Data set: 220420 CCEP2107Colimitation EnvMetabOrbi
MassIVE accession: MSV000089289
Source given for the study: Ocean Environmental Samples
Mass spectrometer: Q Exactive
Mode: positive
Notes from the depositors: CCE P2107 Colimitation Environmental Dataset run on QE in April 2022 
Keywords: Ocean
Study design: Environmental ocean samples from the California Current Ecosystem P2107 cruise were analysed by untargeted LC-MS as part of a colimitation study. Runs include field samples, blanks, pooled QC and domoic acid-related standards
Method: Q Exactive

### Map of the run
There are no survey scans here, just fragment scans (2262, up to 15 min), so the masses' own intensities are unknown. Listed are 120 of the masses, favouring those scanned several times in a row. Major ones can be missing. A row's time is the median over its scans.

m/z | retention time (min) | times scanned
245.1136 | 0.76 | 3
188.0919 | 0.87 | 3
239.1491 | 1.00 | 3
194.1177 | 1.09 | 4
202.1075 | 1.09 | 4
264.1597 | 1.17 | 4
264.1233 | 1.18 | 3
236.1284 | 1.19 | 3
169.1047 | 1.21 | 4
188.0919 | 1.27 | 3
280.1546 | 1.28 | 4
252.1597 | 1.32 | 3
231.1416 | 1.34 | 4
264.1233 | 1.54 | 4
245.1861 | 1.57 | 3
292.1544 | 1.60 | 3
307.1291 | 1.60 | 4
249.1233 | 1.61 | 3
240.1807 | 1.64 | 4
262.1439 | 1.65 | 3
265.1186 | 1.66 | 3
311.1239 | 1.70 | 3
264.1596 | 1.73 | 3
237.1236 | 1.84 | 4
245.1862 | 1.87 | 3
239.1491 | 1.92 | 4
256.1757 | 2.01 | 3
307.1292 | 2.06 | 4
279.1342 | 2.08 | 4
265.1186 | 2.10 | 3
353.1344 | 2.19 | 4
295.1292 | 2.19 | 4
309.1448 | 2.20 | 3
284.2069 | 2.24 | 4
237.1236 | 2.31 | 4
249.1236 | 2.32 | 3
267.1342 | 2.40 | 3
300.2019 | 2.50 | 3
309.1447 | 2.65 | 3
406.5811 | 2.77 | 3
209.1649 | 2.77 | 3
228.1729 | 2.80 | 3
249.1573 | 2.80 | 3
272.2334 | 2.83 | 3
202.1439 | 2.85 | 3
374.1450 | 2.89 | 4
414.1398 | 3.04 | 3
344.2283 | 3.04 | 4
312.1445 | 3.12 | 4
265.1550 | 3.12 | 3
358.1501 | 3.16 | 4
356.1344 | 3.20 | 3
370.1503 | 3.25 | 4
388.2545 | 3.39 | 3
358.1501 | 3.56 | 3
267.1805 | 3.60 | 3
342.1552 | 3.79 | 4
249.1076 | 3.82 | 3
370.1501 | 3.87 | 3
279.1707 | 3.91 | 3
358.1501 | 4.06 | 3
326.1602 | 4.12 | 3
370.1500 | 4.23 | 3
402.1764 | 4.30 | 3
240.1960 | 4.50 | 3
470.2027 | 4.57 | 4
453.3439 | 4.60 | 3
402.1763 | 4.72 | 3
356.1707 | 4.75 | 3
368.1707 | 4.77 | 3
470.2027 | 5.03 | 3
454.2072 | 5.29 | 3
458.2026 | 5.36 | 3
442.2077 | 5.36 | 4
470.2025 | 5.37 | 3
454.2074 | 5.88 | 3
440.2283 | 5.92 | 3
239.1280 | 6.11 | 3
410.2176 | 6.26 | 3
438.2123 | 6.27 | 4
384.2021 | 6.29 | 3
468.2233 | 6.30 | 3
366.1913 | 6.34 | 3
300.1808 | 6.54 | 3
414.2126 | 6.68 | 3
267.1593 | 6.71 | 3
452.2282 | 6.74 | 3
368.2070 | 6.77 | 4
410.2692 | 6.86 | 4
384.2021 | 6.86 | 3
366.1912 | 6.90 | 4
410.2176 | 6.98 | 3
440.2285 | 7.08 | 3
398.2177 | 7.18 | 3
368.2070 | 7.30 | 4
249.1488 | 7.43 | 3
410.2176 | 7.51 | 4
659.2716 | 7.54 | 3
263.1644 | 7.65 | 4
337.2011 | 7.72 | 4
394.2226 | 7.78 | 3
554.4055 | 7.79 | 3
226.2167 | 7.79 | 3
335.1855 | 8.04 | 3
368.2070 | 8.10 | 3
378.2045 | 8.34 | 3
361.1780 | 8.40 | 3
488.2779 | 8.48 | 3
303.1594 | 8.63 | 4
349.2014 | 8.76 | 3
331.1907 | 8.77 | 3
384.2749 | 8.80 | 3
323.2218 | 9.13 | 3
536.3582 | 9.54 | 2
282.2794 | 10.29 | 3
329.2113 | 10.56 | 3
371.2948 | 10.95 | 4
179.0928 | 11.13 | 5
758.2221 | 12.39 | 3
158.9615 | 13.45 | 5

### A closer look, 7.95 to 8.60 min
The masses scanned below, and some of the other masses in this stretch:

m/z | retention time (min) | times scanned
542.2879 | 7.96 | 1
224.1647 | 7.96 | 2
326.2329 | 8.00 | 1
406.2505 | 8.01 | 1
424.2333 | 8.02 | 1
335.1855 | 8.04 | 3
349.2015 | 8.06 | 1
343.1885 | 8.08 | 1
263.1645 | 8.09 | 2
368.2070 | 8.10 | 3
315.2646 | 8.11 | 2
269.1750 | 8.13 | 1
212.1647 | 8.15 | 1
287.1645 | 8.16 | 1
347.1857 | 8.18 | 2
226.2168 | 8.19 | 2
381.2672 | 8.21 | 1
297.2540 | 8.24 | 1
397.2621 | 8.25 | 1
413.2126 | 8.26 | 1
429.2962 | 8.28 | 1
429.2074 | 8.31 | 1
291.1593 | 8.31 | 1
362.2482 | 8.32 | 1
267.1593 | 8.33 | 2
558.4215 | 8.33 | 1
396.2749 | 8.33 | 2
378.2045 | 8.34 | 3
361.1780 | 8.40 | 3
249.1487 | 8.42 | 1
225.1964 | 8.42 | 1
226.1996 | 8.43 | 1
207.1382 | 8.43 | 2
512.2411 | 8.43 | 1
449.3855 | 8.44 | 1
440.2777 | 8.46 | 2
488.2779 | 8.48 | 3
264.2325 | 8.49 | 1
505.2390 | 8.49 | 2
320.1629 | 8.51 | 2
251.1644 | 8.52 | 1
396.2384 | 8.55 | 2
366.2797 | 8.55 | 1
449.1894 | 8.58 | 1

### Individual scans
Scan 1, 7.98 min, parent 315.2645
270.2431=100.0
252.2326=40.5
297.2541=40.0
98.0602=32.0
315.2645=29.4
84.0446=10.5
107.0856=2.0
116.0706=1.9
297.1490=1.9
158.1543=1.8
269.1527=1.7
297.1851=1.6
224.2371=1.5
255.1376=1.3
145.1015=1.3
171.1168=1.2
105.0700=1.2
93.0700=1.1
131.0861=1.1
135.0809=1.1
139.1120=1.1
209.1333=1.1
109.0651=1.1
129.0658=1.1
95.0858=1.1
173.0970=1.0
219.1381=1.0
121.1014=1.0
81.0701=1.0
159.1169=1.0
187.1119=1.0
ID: Ion C17H35N2O3+, likely [M+H]+ of C17H34N2O3; structure open.
Structure candidates for C17H34N2O3 [M+H]+, most likely first:
- 5-amino-4-(dodecylamino)-5-oxopentanoic acid, CCCCCCCCCCCCNC(CCC(=O)O)C(N)=O: 0.32
- none of these: 0.68
Peaks:
- 84.0446 C4H6NO+
- 98.0602 C5H8NO+
- 252.2326 C16H30NO+
- 270.2431 C16H32NO2+
- 297.2541 C17H33N2O2+
- 315.2645 C17H35N2O3+ precursor

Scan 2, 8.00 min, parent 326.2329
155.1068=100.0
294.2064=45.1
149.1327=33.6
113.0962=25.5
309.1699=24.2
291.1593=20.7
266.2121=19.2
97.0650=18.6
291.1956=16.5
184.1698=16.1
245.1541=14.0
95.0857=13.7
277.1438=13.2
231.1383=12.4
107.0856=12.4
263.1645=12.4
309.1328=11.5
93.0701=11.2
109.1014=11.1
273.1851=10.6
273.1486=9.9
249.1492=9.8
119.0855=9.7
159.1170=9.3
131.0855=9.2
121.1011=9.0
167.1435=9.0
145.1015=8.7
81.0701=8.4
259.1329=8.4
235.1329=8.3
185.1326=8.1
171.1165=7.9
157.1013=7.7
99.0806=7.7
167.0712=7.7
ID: Ion formula C18H32NO4+; adduct and structure open. This scan alone may not settle the call.
Peaks:
- 81.0701 C6H9+
- 93.0701 C7H9+
- 95.0857 C7H11+
- 97.0650 C6H9O+
- 99.0806 C6H11O+
- 107.0856 C8H11+
- 109.1014 C8H13+
- 113.0962 C7H13O+
- 119.0855 C9H11+
- 121.1011 C9H13+
- 131.0855 C10H11+
- 149.1327 C11H17+
- 155.1068 C9H15O2+
- 157.1013 C12H13+
- 159.1170 C12H15+
- 167.0712 C9H11O3+
- 167.1435 C11H19O+
- 171.1165 C13H15+
- 184.1698 C11H22NO+
- 231.1383 C15H19O2+
- 245.1541 C16H21O2+
- 249.1492 C15H21O3+
- 263.1645 C16H23O3+
- 266.2121 C16H28NO2+
- 273.1851 C18H25O2+
- 291.1956 C18H27O3+
- 294.2064 C17H28NO3+

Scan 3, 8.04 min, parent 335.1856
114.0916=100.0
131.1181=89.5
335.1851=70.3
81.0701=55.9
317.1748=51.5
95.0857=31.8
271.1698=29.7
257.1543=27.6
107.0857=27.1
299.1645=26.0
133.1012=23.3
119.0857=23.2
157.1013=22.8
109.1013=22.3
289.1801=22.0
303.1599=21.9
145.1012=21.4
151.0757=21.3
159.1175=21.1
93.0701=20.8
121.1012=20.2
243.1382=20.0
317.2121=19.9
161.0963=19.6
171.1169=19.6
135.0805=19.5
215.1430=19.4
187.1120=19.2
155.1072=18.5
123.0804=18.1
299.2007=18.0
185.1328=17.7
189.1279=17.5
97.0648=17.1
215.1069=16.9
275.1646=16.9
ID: Ion formula C19H27O5+; adduct and structure open.
Peaks:
- 81.0701 C6H9+
- 93.0701 C7H9+
- 95.0857 C7H11+
- 97.0648 C6H9O+
- 107.0857 C8H11+
- 109.1013 C8H13+
- 119.0857 C9H11+
- 121.1012 C9H13+
- 123.0804 C8H11O+
- 135.0805 C9H11O+
- 151.0757 C9H11O2+
- 155.1072 C9H15O2+
- 157.1013 C12H13+
- 159.1175 C12H15+
- 161.0963 C11H13O+
- 171.1169 C13H15+
- 185.1328 C14H17+
- 187.1120 C13H15O+
- 189.1279 C13H17O+
- 215.1069 C14H15O2+
- 215.1430 C15H19O+
- 243.1382 C16H19O2+
- 257.1543 C17H21O2+
- 271.1698 C18H23O2+
- 275.1646 C17H23O3+
- 289.1801 C18H25O3+
- 299.1645 C19H23O3+
- 303.1599 C18H23O4+
- 317.1748 C19H25O4+
- 335.1851 C19H27O5+ precursor

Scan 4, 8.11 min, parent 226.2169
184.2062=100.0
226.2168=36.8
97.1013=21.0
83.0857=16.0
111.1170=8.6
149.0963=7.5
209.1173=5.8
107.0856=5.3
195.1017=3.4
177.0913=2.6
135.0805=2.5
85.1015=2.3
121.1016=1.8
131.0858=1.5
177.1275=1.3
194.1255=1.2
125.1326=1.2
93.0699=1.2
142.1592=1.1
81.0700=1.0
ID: Ion C14H28NO+, likely [M+H]+ of C14H27NO; structure open.
Peaks:
- 83.0857 C6H11+
- 97.1013 C7H13+
- 107.0856 C8H11+
- 111.1170 C8H15+
- 184.2062 C12H26N+
- 226.2168 C14H28NO+ precursor

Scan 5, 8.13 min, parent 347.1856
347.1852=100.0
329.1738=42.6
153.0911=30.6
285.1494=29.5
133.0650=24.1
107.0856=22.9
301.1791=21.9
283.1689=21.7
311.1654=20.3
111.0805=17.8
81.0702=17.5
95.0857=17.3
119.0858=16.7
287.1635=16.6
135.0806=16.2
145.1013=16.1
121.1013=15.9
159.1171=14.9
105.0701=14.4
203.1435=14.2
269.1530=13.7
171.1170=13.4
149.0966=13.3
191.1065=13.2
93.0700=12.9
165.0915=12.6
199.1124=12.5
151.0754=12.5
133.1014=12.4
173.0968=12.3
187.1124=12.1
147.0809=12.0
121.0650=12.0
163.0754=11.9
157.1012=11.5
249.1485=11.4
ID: Ion formula C20H27O5+; adduct and structure open.
Peaks:
- 81.0702 C6H9+
- 93.0700 C7H9+
- 95.0857 C7H11+
- 105.0701 C8H9+
- 107.0856 C8H11+
- 111.0805 C7H11O+
- 119.0858 C9H11+
- 121.0650 C8H9O+
- 121.1013 C9H13+
- 133.0650 C9H9O+
- 135.0806 C9H11O+
- 147.0809 C10H11O+
- 149.0966 C10H13O+
- 151.0754 C9H11O2+
- 153.0911 C9H13O2+
- 157.1012 C12H13+
- 159.1171 C12H15+
- 163.0754 C10H11O2+
- 165.0915 C10H13O2+
- 171.1170 C13H15+
- 173.0968 C12H13O+
- 187.1124 C13H15O+
- 191.1065 C12H15O2+
- 199.1124 C14H15O+
- 203.1435 C14H19O+
- 249.1485 C15H21O3+
- 269.1530 C18H21O2+
- 283.1689 C19H23O2+
- 285.1494 C18H21O3+
- 311.1654 C20H23O3+
- 347.1852 C20H27O5+ precursor

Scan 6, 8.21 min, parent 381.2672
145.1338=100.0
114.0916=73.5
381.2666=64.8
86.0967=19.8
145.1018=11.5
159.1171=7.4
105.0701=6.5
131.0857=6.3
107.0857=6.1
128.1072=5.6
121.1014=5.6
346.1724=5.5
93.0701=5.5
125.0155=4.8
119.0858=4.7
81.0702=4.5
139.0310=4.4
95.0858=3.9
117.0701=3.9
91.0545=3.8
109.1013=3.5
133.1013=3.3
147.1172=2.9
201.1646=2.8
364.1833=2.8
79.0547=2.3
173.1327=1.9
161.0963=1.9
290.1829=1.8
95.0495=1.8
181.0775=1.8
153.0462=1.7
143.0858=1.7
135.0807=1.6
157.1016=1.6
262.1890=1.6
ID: Low-mass fragments fit 159.1171 C12H15+, 145.1338 C7H17N2O+, 131.0857 C10H11+, 128.1072 C7H14NO+, 121.1014 C9H13+, 114.0916 C6H12NO+, 107.0857 C8H11+, 105.0701 C8H9+, 93.0701 C7H9+, 86.0967 C5H12N+. Commonly read as 86.0967 (leucine or isoleucine immonium), though other structures fit.

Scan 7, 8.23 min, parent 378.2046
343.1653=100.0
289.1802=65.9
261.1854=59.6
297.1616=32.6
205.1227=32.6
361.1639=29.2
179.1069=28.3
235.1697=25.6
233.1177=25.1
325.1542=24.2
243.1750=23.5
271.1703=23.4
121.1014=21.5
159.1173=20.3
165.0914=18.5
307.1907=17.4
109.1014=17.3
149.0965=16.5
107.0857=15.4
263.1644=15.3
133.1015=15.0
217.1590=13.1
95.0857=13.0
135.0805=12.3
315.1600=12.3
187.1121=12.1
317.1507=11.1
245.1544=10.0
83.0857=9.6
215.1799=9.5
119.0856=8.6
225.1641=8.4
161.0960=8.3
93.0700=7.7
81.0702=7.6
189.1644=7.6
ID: Ion formula probably C18H33ClNO5+.
Peaks:
- 81.0702 C6H9+
- 83.0857 C6H11+
- 93.0700 C7H9+
- 95.0857 C7H11+
- 107.0857 C8H11+
- 109.1014 C8H13+
- 119.0856 C9H11+
- 121.1014 C9H13+
- 135.0805 C9H11O+
- 149.0965 C10H13O+
- 159.1173 C12H15+
- 161.0960 C11H13O+
- 165.0914 C10H13O2+
- 179.1069 C11H15O2+
- 187.1121 C13H15O+
- 189.1644 C14H21+
- 205.1227 C13H17O2+
- 215.1799 C16H23+
- 217.1590 C15H21O+
- 225.1641 C17H21+
- 235.1697 C15H23O2+
- 243.1750 C17H23O+
- 245.1544 C16H21O2+
- 261.1854 C17H25O2+
- 263.1644 C16H23O3+
- 297.1616 C17H26ClO2+
- 315.1600 C16H26ClNO3+•

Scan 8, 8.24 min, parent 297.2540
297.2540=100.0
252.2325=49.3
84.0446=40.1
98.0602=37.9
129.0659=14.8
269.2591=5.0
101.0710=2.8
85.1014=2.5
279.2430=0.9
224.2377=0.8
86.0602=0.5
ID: Ion formula C17H33N2O2+; adduct and structure open.
Peaks:
- 84.0446 C4H6NO+
- 85.1014 C6H13+
- 98.0602 C5H8NO+
- 101.0710 C4H9N2O+
- 129.0659 C5H9N2O2+
- 252.2325 C16H30NO+
- 269.2591 C16H33N2O+
- 297.2540 C17H33N2O2+ precursor

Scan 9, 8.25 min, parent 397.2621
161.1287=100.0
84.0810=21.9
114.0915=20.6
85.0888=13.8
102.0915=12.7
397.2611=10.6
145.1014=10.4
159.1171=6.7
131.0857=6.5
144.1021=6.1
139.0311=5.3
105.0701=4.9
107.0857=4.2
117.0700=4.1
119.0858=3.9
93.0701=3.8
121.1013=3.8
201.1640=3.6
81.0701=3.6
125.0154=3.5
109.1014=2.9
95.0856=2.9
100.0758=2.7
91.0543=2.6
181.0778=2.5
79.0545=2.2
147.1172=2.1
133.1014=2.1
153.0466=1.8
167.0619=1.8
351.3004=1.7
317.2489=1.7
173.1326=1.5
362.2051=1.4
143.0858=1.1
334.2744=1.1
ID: Low-mass fragments fit 161.1287 C7H17N2O2+, 159.1171 C12H15+, 144.1021 C7H14NO2+, 131.0857 C10H11+, 114.0915 C6H12NO+, 102.0915 C5H12NO+, 84.0810 C5H10N+. Commonly read as 84.0810 (lysine or pipecolate immonium), though other structures fit.

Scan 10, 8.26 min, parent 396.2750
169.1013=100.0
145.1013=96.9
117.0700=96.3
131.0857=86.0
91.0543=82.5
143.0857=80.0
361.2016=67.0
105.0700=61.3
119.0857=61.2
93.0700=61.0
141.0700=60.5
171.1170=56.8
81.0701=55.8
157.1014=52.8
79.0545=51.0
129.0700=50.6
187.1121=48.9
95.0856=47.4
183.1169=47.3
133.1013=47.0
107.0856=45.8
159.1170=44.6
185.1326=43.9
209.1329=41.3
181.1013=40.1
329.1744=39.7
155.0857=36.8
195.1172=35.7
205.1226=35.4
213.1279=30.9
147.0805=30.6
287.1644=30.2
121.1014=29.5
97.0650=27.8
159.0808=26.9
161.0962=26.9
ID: Ion C22H38NO5+, likely [M+NH4]+ of C22H34O5; structure open.
Peaks:
- 79.0545 C6H7+
- 81.0701 C6H9+
- 91.0543 C7H7+
- 93.0700 C7H9+
- 95.0856 C7H11+
- 97.0650 C6H9O+
- 105.0700 C8H9+
- 107.0856 C8H11+
- 117.0700 C9H9+
- 119.0857 C9H11+
- 121.1014 C9H13+
- 129.0700 C10H9+
- 131.0857 C10H11+
- 141.0700 C11H9+
- 143.0857 C11H11+
- 147.0805 C10H11O+
- 155.0857 C12H11+
- 157.1014 C12H13+
- 159.0808 C11H11O+
- 159.1170 C12H15+
- 161.0962 C11H13O+
- 169.1013 C13H13+
- 171.1170 C13H15+
- 181.1013 C14H13+
- 183.1169 C14H15+
- 185.1326 C14H17+
- 187.1121 C13H15O+
- 195.1172 C15H15+
- 205.1226 C13H17O2+
- 209.1329 C16H17+
- 213.1279 C15H17O+

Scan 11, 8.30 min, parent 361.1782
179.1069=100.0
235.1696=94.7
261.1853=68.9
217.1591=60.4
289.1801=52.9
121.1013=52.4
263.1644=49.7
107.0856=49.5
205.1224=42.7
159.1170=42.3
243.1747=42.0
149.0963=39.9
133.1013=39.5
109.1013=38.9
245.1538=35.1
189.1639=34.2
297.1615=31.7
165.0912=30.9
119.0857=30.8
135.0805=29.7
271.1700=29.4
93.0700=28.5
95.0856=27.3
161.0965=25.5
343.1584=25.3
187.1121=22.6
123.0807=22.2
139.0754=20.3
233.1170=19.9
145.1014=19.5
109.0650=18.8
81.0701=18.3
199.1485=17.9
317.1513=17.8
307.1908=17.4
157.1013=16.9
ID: Ion formula probably C18H30ClO5+. Another ion of the same compound would help confirm this.
Peaks:
- 81.0701 C6H9+
- 93.0700 C7H9+
- 95.0856 C7H11+
- 107.0856 C8H11+
- 109.0650 C7H9O+
- 109.1013 C8H13+
- 119.0857 C9H11+
- 121.1013 C9H13+
- 123.0807 C8H11O+
- 135.0805 C9H11O+
- 139.0754 C8H11O2+
- 149.0963 C10H13O+
- 157.1013 C12H13+
- 159.1170 C12H15+
- 161.0965 C11H13O+
- 165.0912 C10H13O2+
- 179.1069 C11H15O2+
- 187.1121 C13H15O+
- 189.1639 C14H21+
- 199.1485 C15H19+
- 217.1591 C15H21O+
- 235.1696 C15H23O2+
- 243.1747 C17H23O+
- 245.1538 C16H21O2+
- 261.1853 C17H25O2+
- 263.1644 C16H23O3+
- 271.1700 C18H23O2+
- 289.1801 C18H25O3+
- 297.1615 C17H26ClO2+
- 307.1908 C18H27O4+
- 317.1513 C16H26ClO4+

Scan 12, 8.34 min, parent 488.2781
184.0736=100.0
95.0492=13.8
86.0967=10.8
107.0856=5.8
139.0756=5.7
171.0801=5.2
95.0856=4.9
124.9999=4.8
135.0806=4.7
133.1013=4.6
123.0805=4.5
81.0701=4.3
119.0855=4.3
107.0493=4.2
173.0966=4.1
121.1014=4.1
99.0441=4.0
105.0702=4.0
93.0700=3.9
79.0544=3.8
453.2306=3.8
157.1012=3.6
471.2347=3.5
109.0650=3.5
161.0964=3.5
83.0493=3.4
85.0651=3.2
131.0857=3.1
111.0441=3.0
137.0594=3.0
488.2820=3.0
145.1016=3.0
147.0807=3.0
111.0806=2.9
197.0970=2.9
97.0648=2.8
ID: Probably LPC 16:4, C24H42NO7P, as [M+H]+.
Peaks:
- 81.0701 C6H9+
- 86.0967 C5H12N+
- 95.0492 C6H7O+
- 95.0856 C7H11+
- 107.0493 C7H7O+
- 107.0856 C8H11+
- 119.0855 C9H11+
- 121.1014 C9H13+
- 123.0805 C8H11O+
- 124.9999 C2H6O4P+
- 135.0806 C9H11O+
- 139.0756 C8H11O2+
- 171.0801 C12H11O+
- 173.0966 C12H13O+
- 184.0736 C5H15NO4P+
- 488.2820 C24H43NO7P+ precursor

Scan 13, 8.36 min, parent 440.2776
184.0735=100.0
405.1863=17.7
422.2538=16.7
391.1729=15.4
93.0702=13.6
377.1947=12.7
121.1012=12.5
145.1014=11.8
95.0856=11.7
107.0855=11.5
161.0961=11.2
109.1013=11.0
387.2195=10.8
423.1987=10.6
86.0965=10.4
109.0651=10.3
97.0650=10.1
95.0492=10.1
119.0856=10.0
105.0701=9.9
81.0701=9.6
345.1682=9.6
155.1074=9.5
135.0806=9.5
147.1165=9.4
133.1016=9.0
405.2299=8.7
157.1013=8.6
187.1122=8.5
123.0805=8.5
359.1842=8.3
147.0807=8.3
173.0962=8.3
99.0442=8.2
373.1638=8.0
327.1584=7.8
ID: Ion formula probably C20H43NO7P+.
Peaks:
- 81.0701 C6H9+
- 86.0965 C5H12N+
- 93.0702 C7H9+
- 95.0492 C6H7O+
- 95.0856 C7H11+
- 97.0650 C6H9O+
- 99.0442 C5H7O2+
- 105.0701 C8H9+
- 107.0855 C8H11+
- 109.0651 C7H9O+
- 109.1013 C8H13+
- 119.0856 C9H11+
- 121.1012 C9H13+
- 123.0805 C8H11O+
- 135.0806 C9H11O+
- 147.0807 C10H11O+
- 147.1165 C11H15+
- 155.1074 C9H15O2+
- 157.1013 C12H13+
- 161.0961 C11H13O+
- 173.0962 C12H13O+
- 184.0735 C5H15NO4P+
- 187.1122 C13H15O+

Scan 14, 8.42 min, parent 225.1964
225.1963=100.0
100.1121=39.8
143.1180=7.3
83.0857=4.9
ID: Dicyclohexylurea, O=C(NC1CCCCC1)NC1CCCCC1; C13H24N2O, [M+H]+. No standard was run. Class: Organic carbonic acids and derivatives.
Structure candidates for C13H24N2O [M+H]+, most likely first:
- Dicyclohexylurea, O=C(NC1CCCCC1)NC1CCCCC1: 0.98
- none of these: 0.02
Peaks:
- 83.0857 C6H11+ (*C1CCCCC1)
- 100.1121 C6H14N+ (*NC1CCCCC1)
- 143.1180 C7H15N2O+ (*NC(=O)NC1CCCCC1)
- 225.1963 C13H25N2O+ precursor

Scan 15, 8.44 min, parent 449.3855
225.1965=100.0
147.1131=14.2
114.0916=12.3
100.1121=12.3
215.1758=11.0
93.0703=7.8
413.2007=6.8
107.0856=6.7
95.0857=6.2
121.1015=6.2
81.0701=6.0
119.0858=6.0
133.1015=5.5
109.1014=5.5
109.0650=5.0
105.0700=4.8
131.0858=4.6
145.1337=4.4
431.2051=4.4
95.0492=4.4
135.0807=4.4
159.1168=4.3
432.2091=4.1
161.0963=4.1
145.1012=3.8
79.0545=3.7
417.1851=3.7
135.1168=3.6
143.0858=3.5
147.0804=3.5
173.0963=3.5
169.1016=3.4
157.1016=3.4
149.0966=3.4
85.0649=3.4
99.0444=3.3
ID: Comes out with scan 14, and together they fit one molecule, C13H24N2O, as [M+H]+ there and [2M+H]+ here. That would make the ion C26H49N4O2+.
Peaks:
- 81.0701 C6H9+
- 93.0703 C7H9+
- 95.0492 C6H7O+
- 95.0857 C7H11+
- 100.1121 C6H14N+
- 105.0700 C8H9+
- 107.0856 C8H11+
- 109.0650 C7H9O+
- 109.1014 C8H13+
- 114.0916 C6H12NO+
- 119.0858 C9H11+
- 121.1015 C9H13+
- 131.0858 C10H11+
- 135.0807 C9H11O+
- 145.1337 C7H17N2O+
- 147.1131 C6H15N2O2+
- 159.1168 C12H15+
- 161.0963 C11H13O+
- 215.1758 C11H23N2O2+
- 225.1965 C13H25N2O+

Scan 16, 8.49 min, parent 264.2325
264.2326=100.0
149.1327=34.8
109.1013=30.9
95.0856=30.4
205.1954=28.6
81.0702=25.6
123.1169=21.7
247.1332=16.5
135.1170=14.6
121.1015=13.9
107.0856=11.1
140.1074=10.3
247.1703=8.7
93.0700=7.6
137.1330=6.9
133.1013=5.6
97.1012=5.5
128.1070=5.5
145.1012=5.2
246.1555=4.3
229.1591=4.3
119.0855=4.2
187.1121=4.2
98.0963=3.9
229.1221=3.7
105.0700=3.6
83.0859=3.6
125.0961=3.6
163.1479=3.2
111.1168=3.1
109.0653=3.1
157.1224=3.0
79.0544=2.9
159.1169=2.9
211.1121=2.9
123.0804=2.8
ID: Ion C17H30NO+, likely [M+H]+ of C17H29NO; structure open.
Structure candidates for C17H29NO [M+H]+, most likely first:
- N-[(2E,6E)-3,7,11-trimethyldodeca-2,6,10-trienyl]acetamide, CC(=O)NCC=C(C)CCC=C(C)CCC=C(C)C: 0.23
- none of these: 0.77
Peaks:
- 79.0544 C6H7+
- 81.0702 C6H9+
- 83.0859 C6H11+
- 93.0700 C7H9+
- 95.0856 C7H11+
- 97.1012 C7H13+
- 98.0963 C6H12N+
- 105.0700 C8H9+
- 107.0856 C8H11+
- 109.0653 C7H9O+
- 109.1013 C8H13+
- 111.1168 C8H15+
- 119.0855 C9H11+
- 121.1015 C9H13+
- 123.0804 C8H11O+
- 123.1169 C9H15+
- 125.0961 C8H13O+
- 128.1070 C7H14NO+
- 135.1170 C10H15+
- 137.1330 C10H17+
- 140.1074 C8H14NO+
- 149.1327 C11H17+
- 163.1479 C12H19+
- 205.1954 C15H25+
- 264.2326 C17H30NO+ precursor

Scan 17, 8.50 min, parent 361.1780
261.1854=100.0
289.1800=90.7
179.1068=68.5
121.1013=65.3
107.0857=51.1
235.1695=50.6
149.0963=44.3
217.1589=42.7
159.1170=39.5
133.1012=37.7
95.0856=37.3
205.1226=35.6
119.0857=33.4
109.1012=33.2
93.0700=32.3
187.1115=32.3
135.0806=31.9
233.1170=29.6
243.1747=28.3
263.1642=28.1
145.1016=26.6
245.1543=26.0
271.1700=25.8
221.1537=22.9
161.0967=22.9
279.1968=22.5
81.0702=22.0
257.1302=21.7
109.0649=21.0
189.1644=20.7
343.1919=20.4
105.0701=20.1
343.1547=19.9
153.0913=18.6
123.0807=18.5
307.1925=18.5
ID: Ion formula probably C18H30ClO5+. Another ion of the same compound would help confirm this.
Peaks:
- 81.0702 C6H9+
- 93.0700 C7H9+
- 95.0856 C7H11+
- 105.0701 C8H9+
- 107.0857 C8H11+
- 109.0649 C7H9O+
- 109.1012 C8H13+
- 119.0857 C9H11+
- 121.1013 C9H13+
- 123.0807 C8H11O+
- 135.0806 C9H11O+
- 149.0963 C10H13O+
- 153.0913 C9H13O2+
- 159.1170 C12H15+
- 161.0967 C11H13O+
- 179.1068 C11H15O2+
- 187.1115 C13H15O+
- 189.1644 C14H21+
- 217.1589 C15H21O+
- 221.1537 C14H21O2+
- 235.1695 C15H23O2+
- 243.1747 C17H23O+
- 245.1543 C16H21O2+
- 257.1302 C14H22ClO2+
- 261.1854 C17H25O2+
- 263.1642 C16H23O3+
- 271.1700 C18H23O2+
- 279.1968 C17H27O3+
- 289.1800 C18H25O3+

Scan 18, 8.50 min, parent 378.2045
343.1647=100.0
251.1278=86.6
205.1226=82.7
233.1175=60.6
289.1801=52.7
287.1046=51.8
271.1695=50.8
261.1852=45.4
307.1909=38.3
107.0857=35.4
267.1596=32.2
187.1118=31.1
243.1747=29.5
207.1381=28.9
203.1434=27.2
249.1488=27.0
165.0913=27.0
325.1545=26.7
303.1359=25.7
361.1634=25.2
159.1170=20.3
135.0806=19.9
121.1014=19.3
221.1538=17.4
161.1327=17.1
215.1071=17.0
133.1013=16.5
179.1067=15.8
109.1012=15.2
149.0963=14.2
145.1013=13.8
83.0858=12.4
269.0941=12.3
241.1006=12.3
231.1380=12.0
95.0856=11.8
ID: Ion formula probably C18H33ClNO5+.
Peaks:
- 83.0858 C6H11+
- 95.0856 C7H11+
- 107.0857 C8H11+
- 109.1012 C8H13+
- 121.1014 C9H13+
- 135.0806 C9H11O+
- 149.0963 C10H13O+
- 159.1170 C12H15+
- 161.1327 C12H17+
- 165.0913 C10H13O2+
- 179.1067 C11H15O2+
- 187.1118 C13H15O+
- 203.1434 C14H19O+
- 205.1226 C13H17O2+
- 207.1381 C13H19O2+
- 231.1380 C15H19O2+
- 243.1747 C17H23O+
- 249.1488 C15H21O3+
- 261.1852 C17H25O2+
- 267.1596 C15H23O4+
- 303.1359 C15H24ClO4+

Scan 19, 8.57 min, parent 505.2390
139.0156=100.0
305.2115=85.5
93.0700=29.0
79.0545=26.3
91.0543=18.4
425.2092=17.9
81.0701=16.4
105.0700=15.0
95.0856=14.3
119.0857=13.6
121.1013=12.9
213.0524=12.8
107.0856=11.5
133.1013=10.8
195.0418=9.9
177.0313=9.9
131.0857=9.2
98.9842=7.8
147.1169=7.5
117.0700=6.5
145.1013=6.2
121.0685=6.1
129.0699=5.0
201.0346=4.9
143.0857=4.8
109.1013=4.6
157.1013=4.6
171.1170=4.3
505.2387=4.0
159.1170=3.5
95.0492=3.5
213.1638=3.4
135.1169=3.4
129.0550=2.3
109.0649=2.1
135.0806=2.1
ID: Low-mass fragments fit 147.1169 C11H15+, 131.0857 C10H11+, 129.0699 C10H9+, 121.1013 C9H13+, 119.0857 C9H11+, 117.0700 C9H9+, 107.0856 C8H11+, 105.0700 C8H9+, 95.0856 C7H11+, 93.0700 C7H9+, 91.0543 C7H7+, 81.0701 C6H9+, 79.0545 C6H7+. Commonly read as 91.0543 (benzyl or tropylium), though other structures fit.

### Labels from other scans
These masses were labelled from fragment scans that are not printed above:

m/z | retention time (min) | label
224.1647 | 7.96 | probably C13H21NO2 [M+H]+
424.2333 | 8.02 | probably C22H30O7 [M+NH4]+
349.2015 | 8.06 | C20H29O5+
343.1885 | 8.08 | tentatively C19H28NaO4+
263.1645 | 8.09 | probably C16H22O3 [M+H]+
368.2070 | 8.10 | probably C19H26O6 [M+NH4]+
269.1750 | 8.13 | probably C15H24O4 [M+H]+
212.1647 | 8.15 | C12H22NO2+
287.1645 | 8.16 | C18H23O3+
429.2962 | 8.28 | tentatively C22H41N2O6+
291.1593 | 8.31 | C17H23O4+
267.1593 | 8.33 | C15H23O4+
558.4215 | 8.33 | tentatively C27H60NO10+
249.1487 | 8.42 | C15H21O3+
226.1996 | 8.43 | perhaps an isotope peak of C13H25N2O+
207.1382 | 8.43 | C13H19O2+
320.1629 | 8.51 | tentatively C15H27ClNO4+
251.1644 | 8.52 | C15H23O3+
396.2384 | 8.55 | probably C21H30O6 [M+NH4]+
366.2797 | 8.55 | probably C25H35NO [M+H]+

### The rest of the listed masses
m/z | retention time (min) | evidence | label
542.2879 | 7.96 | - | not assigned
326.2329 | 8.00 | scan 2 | probably C18H32NO4+
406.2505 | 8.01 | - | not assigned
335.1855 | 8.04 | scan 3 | C19H27O5+
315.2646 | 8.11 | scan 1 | probably C17H34N2O3 [M+H]+
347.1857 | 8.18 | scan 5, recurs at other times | C20H27O5+ (perhaps background, or a peak's tail)
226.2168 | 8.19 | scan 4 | probably C14H27NO [M+H]+
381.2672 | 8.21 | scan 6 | not assigned
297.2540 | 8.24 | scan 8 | C17H33N2O2+
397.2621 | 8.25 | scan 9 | not assigned
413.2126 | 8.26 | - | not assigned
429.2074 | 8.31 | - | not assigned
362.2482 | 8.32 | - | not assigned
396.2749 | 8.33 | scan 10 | probably C22H34O5 [M+NH4]+
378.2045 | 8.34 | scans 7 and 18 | tentatively C18H33ClNO5+
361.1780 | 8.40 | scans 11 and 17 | tentatively C18H30ClO5+
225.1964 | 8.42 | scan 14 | Dicyclohexylurea, C13H24N2O [M+H]+, usually a lab contaminant
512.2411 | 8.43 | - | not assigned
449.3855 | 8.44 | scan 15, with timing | probably [2M+H]+ of the molecule that gives 225.1964 (Dicyclohexylurea), usually a lab contaminant
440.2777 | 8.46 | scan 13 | tentatively C20H43NO7P+
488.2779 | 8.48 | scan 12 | likely LPC 16:4, C24H42NO7P [M+H]+
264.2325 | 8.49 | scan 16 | probably C17H29NO [M+H]+
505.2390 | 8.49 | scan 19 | not assigned
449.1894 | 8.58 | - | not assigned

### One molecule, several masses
- At 8.42 min, 2 masses probably come from one molecule, Dicyclohexylurea (C13H24N2O), usually a lab contaminant: 225.1964 [M+H]+ and 449.3855 [2M+H]+.